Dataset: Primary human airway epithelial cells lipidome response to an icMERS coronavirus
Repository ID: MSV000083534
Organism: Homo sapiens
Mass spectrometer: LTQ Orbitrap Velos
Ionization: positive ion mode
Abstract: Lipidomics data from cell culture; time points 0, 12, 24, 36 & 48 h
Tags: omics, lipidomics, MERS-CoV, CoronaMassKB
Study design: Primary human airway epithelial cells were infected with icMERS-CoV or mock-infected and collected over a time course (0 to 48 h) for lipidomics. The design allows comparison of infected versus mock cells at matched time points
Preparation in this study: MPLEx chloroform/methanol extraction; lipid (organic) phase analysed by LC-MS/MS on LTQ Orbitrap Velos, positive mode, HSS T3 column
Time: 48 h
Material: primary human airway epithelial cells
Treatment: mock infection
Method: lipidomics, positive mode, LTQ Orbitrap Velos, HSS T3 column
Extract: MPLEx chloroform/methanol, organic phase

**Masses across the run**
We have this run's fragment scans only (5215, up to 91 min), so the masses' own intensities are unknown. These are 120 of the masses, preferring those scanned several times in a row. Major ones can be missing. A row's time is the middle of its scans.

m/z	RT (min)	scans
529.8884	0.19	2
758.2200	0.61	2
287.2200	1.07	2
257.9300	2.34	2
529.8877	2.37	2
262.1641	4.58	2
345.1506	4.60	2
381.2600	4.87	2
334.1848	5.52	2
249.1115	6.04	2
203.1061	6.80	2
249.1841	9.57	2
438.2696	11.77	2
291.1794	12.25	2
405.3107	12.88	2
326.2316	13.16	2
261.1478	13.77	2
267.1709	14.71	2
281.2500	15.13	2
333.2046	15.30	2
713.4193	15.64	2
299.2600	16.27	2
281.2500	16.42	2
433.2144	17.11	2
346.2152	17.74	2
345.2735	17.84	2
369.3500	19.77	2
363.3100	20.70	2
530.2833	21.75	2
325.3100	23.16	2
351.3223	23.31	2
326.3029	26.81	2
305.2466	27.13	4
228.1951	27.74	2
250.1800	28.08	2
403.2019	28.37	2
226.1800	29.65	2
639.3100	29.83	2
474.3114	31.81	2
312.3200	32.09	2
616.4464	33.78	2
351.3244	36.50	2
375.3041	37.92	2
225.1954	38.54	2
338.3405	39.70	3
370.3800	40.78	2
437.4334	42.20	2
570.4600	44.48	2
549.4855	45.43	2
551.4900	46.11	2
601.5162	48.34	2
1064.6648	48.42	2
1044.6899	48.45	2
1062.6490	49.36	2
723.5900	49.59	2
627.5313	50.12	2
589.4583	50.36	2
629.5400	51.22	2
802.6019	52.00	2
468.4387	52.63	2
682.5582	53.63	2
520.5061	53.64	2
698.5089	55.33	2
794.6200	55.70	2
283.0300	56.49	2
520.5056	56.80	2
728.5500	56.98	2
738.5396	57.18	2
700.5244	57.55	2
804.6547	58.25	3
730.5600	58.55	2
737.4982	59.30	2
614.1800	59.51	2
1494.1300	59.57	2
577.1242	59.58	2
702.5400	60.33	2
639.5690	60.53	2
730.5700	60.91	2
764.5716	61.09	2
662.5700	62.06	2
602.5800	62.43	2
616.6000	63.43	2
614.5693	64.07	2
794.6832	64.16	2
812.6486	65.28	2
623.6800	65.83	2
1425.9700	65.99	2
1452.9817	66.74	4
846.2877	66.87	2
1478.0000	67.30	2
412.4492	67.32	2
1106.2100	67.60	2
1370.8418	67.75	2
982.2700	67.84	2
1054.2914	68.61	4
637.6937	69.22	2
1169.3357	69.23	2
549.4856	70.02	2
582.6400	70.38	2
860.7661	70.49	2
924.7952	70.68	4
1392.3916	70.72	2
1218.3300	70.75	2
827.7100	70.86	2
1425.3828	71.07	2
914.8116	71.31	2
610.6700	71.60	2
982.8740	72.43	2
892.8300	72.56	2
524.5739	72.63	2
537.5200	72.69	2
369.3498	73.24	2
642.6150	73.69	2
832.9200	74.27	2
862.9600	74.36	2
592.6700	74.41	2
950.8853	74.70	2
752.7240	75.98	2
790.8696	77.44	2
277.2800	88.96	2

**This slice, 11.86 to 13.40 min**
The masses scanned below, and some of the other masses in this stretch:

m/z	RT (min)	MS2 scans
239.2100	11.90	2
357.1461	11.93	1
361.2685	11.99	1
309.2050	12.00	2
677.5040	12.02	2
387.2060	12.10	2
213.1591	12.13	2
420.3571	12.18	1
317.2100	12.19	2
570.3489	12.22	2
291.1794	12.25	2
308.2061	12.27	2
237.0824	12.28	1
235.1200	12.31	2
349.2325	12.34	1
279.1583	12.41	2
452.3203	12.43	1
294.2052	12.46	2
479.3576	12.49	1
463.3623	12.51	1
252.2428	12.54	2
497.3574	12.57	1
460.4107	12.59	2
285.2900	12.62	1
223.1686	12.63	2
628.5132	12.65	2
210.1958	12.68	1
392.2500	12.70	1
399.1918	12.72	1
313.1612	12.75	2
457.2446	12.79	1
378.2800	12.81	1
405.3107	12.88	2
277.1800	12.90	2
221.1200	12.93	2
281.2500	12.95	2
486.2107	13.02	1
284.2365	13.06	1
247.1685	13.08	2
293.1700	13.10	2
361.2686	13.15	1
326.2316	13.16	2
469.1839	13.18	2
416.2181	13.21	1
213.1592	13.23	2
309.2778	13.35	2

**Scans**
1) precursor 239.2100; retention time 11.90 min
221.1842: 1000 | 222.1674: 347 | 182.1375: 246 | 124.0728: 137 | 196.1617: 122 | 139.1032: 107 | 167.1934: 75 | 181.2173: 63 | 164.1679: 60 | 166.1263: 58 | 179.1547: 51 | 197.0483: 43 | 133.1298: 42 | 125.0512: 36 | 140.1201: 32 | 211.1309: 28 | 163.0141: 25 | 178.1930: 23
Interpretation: The ion is C14H27N2O+. This scan alone may not settle the call. Much of the strong signal is not assigned to this ion.

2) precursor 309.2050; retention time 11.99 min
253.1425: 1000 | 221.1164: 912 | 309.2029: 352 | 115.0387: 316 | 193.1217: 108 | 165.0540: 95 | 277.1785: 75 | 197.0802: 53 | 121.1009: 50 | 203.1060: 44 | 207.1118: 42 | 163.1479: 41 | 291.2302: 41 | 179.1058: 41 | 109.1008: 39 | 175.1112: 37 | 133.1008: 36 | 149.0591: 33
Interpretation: The ion is C18H29O4+. Confidence 0.99.
Peak assignments: 309.2029: precursor; 277.1785: C17H25O3+ (loss of CH4O); 253.1425: C14H21O4+ (loss of C4H8); 221.1164: C13H17O3+ (loss of C5H12O); 197.0802: C10H13O4+; 193.1217: C12H17O2+; 179.1058: C11H15O2+; 165.0540: C9H9O3+; 163.1479: C12H19+; 121.1009: C9H13+; 115.0387: C5H7O3+

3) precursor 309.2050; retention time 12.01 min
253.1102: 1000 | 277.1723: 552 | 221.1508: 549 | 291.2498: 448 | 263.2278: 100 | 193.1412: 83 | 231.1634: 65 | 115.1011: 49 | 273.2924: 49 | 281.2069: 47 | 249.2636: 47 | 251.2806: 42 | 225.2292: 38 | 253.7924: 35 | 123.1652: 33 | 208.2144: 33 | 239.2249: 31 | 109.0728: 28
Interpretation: The ion is C18H29O4+. This scan alone may not settle the call. Much of the strong signal is not assigned to this ion.

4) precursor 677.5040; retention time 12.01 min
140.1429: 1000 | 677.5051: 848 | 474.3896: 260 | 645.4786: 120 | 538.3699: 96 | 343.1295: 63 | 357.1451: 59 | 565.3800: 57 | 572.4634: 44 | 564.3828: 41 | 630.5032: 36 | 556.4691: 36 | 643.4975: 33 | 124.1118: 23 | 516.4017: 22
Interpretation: Neutral losses: CH4O to 645.4786. Fragments with one fitting formula: 140.1429 C9H18N+.

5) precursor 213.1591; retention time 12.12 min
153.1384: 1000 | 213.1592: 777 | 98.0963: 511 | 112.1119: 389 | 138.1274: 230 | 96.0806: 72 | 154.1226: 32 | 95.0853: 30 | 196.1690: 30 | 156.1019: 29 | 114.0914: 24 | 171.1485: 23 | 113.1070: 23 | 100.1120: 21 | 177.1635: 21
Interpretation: Likely formula C11H20N2O2 ([M+H]+, ion C11H21N2O2+). Confidence 0.90.
Peak assignments: 213.1592: precursor; 153.1384: C9H17N2+ (loss of C2H4O2); 138.1274: C9H16N+ (loss of C2H5NO2); 112.1119: C7H14N+; 98.0963: C6H12N+; 96.0806: C6H10N+

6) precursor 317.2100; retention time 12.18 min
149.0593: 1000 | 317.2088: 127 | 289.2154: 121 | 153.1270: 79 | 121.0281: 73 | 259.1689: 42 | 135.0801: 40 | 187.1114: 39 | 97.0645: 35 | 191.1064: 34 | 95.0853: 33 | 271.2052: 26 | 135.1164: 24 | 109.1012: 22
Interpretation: The ion is C20H29O3+. Confidence 0.99.
Peak assignments: 317.2088: precursor; 289.2154: C19H29O2+ (loss of CO); 259.1689: C17H23O2+ (loss of C3H6O); 153.1270: C10H17O+; 149.0593: C9H9O2+; 135.0801: C9H11O+; 121.0281: C7H5O2+

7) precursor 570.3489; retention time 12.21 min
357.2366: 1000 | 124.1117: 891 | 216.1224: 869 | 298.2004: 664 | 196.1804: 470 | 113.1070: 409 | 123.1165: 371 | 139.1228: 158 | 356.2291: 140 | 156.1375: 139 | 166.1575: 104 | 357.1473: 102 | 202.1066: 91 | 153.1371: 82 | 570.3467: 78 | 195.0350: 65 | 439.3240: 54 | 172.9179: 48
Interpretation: Fragments with one fitting formula: 139.1228 C8H15N2+, 124.1117 C8H14N+, 123.1165 C9H15+, 113.1070 C6H13N2+.

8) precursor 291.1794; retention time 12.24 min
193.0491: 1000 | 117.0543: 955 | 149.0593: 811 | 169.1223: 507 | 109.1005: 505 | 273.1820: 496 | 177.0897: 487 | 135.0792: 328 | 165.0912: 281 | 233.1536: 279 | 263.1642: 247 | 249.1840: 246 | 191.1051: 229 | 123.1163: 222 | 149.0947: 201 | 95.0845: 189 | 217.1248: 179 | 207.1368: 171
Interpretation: Best ion formula, uncertain: C14H27O6+. Another ion of the same compound would help confirm this.

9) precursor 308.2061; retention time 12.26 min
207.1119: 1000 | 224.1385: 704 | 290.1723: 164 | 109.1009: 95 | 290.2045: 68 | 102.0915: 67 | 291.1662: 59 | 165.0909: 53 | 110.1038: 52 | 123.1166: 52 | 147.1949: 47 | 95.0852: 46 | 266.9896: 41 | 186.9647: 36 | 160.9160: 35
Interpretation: Fragments with one fitting formula: 102.0915 C5H12NO+.

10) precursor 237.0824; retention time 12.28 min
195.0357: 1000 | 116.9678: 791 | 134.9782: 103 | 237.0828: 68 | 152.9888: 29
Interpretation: Reads as inorganic or metal-containing ion. Confidence 0.93.

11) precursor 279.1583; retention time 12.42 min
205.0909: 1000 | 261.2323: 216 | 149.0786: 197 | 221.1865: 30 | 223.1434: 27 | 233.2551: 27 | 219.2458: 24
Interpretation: The ion is C16H23O4+. This scan alone may not settle the call. Much of the strong signal is not assigned to this ion.

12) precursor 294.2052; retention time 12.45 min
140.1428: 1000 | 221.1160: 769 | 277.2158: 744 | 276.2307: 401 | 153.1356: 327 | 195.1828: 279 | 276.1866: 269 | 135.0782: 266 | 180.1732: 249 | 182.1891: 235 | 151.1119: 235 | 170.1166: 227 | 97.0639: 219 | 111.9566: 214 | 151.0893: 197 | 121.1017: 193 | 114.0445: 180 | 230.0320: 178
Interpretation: Fragments with one fitting formula: 151.1119 C10H15O+, 140.1428 C9H18N+, 121.1017 C9H13+.

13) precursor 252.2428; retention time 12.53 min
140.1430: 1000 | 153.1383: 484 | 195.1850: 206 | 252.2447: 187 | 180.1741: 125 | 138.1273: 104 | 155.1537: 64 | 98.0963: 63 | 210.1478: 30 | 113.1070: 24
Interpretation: Likely formula C15H29N3 ([M+H]+, ion C15H30N3+). Confidence 0.98.
Peak assignments: 252.2447: precursor; 195.1850: C12H23N2+ (loss of C3H7N); 180.1741: C12H22N+ (loss of C3H8N2); 155.1537: C9H19N2+ (loss of C6H11N); 153.1383: C9H17N2+ (loss of C6H13N); 140.1430: C9H18N+; 138.1273: C9H16N+; 98.0963: C6H12N+

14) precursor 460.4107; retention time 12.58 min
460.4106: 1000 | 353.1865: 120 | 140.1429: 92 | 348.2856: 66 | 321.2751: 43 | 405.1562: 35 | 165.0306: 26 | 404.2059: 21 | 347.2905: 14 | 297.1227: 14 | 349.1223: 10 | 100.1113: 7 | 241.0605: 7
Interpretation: Fragments with one fitting formula: 140.1429 C9H18N+, 100.1113 C6H14N+.

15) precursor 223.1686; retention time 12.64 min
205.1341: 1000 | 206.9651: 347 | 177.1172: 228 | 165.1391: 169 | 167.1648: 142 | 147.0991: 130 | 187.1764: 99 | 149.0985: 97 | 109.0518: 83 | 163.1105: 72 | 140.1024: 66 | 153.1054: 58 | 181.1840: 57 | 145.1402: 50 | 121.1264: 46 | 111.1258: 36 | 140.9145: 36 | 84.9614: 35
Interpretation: The ion is C14H23O2+. This scan alone may not settle the call. Much of the strong signal is not assigned to this ion.

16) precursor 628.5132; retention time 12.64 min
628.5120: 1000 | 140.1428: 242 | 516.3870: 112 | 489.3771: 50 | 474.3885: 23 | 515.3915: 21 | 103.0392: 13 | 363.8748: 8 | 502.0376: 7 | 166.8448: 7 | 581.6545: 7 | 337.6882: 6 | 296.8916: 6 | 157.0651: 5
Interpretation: Candidate ion formulas, none certain: C36H70NO7+, score 0.65. Assuming C36H70NO7+: fragment formulas: 516.3870 C28H54NO7+, 515.3915 C29H55O7+, 489.3771 C27H53O7+, 140.1428 C9H18N+, 103.0392 C4H7O3+.

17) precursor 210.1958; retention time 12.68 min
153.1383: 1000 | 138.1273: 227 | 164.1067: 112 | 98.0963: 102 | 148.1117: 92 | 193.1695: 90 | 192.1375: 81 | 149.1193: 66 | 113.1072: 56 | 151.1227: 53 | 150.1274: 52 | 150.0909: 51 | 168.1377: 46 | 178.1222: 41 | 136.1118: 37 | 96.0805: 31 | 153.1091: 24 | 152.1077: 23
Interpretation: Likely formula C12H23N3 ([M+H]+, ion C12H24N3+). Confidence 0.85.
Peak assignments: 193.1695: C12H21N2+ (loss of NH3); 153.1383: C9H17N2+ (loss of C3H7N); 151.1227: C9H15N2+ (loss of C3H9N); 150.1274: C10H16N+ (loss of C2H8N2); 138.1273: C9H16N+ (loss of C3H8N2); 113.1072: C6H13N2+ (loss of C6H11N); 98.0963: C6H12N+

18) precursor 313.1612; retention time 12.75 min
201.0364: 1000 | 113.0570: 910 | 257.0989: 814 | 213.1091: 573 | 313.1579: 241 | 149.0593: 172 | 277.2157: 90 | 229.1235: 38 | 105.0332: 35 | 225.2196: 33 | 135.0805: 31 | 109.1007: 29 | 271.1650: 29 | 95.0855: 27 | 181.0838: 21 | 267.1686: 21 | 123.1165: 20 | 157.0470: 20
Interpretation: Likely formula C14H26O6 ([M+Na]+, ion C14H26NaO6+). Confidence 0.74.
Peak assignments: 313.1579: precursor; 257.0989: C10H18NaO6+ (loss of C4H8); 213.1091: C9H18NaO4+; 201.0364: C6H10NaO6+; 149.0593: C9H9O2+; 113.0570: C4H10NaO2+
Structure candidates for C14H26O6 [M+Na]+, most likely first: 0.14 CC(C)(C)OC(=O)OCCCCOC(=O)OC(C)(C)C (in silico); 0.86 other

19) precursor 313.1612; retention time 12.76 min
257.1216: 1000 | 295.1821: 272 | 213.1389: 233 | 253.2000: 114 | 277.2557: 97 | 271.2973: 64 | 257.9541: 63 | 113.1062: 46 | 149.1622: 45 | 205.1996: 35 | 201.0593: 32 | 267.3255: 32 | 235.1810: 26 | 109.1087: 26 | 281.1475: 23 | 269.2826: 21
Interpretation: Best ion formula, uncertain: C14H26NaO6+. This scan alone may not settle the call. Much of the strong signal is not assigned to this ion.

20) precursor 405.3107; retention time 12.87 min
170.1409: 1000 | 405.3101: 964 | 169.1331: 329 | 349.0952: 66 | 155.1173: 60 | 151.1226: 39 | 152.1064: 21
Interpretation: Candidate ion formulas, none certain: C24H41N2O3+, score 0.32.

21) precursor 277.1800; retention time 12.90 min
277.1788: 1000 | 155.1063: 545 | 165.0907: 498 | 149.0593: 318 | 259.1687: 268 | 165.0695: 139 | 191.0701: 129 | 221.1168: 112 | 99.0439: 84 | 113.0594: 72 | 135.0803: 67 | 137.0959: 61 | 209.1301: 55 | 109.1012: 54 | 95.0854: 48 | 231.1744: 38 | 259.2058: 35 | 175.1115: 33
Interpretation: Likely formula C17H24O3 ([M+H]+, ion C17H25O3+). Confidence 0.88.
Peak assignments: 277.1788: precursor; 259.1687: C17H23O2+ (loss of H2O); 231.1744: C16H23O+ (loss of CH2O2); 221.1168: C13H17O3+ (loss of C4H8); 191.0701: C11H11O3+ (loss of C6H14); 175.1115: C12H15O+; 165.0907: C10H13O2+; 155.1063: C9H15O2+; 149.0593: C9H9O2+; 137.0959: C9H13O+; 135.0803: C9H11O+; 113.0594: C6H9O2+; 109.1012: C8H13+; 99.0439: C5H7O2+; 95.0854: C7H11+

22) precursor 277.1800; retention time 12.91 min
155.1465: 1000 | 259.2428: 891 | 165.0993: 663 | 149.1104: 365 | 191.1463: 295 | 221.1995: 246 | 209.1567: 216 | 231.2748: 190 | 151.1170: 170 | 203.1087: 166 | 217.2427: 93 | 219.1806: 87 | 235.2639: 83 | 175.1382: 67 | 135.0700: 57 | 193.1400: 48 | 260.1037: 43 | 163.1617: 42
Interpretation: The ion is C17H25O3+. This scan alone may not settle the call. Much of the strong signal is not assigned to this ion.

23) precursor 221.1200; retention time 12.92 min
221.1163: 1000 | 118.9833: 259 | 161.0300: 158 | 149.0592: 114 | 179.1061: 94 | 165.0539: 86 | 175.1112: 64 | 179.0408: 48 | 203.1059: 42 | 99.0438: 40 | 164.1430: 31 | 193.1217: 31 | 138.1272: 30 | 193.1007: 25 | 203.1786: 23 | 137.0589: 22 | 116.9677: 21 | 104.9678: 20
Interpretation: Unassigned.

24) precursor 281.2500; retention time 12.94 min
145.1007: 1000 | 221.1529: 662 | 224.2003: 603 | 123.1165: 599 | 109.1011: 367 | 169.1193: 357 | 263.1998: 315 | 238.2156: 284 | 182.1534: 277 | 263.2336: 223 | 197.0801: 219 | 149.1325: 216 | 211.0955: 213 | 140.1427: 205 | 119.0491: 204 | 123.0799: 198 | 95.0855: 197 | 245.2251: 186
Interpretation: No confident match or formula.

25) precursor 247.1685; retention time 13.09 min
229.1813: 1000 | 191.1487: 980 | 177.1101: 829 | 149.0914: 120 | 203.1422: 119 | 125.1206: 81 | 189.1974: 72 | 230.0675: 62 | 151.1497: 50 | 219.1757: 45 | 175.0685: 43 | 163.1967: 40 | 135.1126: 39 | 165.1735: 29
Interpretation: The ion is C16H23O2+. This scan alone may not settle the call. Much of the strong signal is not assigned to this ion.

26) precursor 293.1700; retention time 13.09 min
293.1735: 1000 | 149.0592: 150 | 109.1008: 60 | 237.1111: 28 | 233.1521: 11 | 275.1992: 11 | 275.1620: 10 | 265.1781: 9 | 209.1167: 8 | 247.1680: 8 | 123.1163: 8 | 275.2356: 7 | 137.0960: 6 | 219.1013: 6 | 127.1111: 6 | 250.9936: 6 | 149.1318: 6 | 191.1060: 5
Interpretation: Fragments with one fitting formula: 123.1163 C9H15+, 109.1008 C8H13+.

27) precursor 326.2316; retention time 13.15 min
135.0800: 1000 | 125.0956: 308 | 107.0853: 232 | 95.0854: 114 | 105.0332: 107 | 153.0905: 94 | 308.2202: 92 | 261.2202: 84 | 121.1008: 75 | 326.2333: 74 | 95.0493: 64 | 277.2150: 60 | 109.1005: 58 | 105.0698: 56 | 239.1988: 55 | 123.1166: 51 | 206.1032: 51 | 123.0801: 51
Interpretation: The ion is C18H32NO4+. Confidence 0.98.
Peak assignments: 326.2333: precursor; 308.2202: C18H30NO3+ (loss of H2O); 239.1988: C15H27O2+ (loss of C3H5NO2); 153.0905: C9H13O2+; 135.0800: C9H11O+; 125.0956: C8H13O+; 123.1166: C9H15+; 123.0801: C8H11O+; 121.1008: C9H13+; 109.1005: C8H13+; 107.0853: C8H11+; 105.0698: C8H9+; 105.0332: C7H5O+; 95.0854: C7H11+; 95.0493: C6H7O+

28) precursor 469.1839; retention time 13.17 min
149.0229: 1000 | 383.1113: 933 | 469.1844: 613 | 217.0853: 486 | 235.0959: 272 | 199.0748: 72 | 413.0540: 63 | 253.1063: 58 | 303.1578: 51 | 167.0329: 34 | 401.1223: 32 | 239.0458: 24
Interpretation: Best ion formula, uncertain: C26H29O8+. Confidence 0.58.
Peak assignments: 469.1844: precursor; 383.1113: C21H19O7+ (loss of C5H10O); 303.1578: C18H23O4+; 253.1063: C13H17O5+; 235.0959: C13H15O4+; 217.0853: C13H13O3+; 199.0748: C13H11O2+; 149.0229: C8H5O3+

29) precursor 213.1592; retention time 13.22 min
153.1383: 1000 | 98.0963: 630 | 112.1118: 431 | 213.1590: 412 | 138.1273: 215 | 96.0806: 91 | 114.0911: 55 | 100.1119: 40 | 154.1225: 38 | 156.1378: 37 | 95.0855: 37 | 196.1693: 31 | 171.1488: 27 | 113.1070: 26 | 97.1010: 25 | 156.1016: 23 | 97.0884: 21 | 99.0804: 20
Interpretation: Likely formula C11H20N2O2 ([M+H]+, ion C11H21N2O2+). Confidence 0.90.
Peak assignments: 213.1590: precursor; 153.1383: C9H17N2+ (loss of C2H4O2); 138.1273: C9H16N+ (loss of C2H5NO2); 114.0911: C6H12NO+ (loss of C5H9NO); 112.1118: C7H14N+; 100.1119: C6H14N+; 98.0963: C6H12N+; 96.0806: C6H10N+

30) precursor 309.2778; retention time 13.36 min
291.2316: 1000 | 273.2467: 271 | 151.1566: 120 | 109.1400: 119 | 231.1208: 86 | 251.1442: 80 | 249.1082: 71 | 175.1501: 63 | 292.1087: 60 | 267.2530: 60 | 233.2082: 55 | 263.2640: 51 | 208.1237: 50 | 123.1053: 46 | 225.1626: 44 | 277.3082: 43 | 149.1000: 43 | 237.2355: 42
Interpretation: The ion is C20H37O2+. This scan alone may not settle the call. Much of the strong signal is not assigned to this ion.

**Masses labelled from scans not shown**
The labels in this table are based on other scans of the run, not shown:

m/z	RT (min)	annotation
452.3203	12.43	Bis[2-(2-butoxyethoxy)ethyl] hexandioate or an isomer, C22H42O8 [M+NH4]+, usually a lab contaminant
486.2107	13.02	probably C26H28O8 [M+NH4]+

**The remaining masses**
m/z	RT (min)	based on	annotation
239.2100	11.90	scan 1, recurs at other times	probably C14H27N2O+ (the spectrum may be mixed) (perhaps background, or a peak's tail)
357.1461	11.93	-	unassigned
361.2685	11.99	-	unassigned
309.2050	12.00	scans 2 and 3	C18H29O4+
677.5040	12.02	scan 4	unassigned
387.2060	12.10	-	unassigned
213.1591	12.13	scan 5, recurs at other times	probably C11H20N2O2 [M+H]+ (perhaps background, or a peak's tail)
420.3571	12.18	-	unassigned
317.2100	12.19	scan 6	C20H29O3+
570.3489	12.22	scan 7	unassigned
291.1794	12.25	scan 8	tentatively C14H27O6+
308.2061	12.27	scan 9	unassigned
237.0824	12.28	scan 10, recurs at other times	probably an inorganic or metal-containing ion (perhaps background, or a peak's tail)
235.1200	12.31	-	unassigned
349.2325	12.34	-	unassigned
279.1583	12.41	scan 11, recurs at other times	probably C16H23O4+ (the spectrum may be mixed) (perhaps background, or a peak's tail)
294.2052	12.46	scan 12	unassigned
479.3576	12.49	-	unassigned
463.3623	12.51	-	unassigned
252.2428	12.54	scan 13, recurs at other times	probably C15H29N3 [M+H]+ (perhaps background, or a peak's tail)
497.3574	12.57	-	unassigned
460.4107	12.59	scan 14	unassigned
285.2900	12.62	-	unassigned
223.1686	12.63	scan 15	probably C14H23O2+ (the spectrum may be mixed)
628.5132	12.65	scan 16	unassigned
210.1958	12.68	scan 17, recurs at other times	probably C12H23N3 [M+H]+ (perhaps background, or a peak's tail)
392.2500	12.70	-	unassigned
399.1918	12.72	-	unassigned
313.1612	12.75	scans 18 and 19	probably C14H26O6 [M+Na]+
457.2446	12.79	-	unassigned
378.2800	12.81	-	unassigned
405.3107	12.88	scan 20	unassigned
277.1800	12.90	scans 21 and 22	probably C17H24O3 [M+H]+
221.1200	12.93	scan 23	unassigned
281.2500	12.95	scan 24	unassigned
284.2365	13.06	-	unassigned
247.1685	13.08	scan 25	probably C16H23O2+ (the spectrum may be mixed)
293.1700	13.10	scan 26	unassigned
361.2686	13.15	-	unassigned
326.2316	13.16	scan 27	C18H32NO4+
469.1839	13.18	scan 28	tentatively C26H29O8+
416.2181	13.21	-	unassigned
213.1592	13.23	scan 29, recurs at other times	probably C11H20N2O2 [M+H]+ (perhaps background, or a peak's tail)
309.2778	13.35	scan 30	probably C20H37O2+ (the spectrum may be mixed)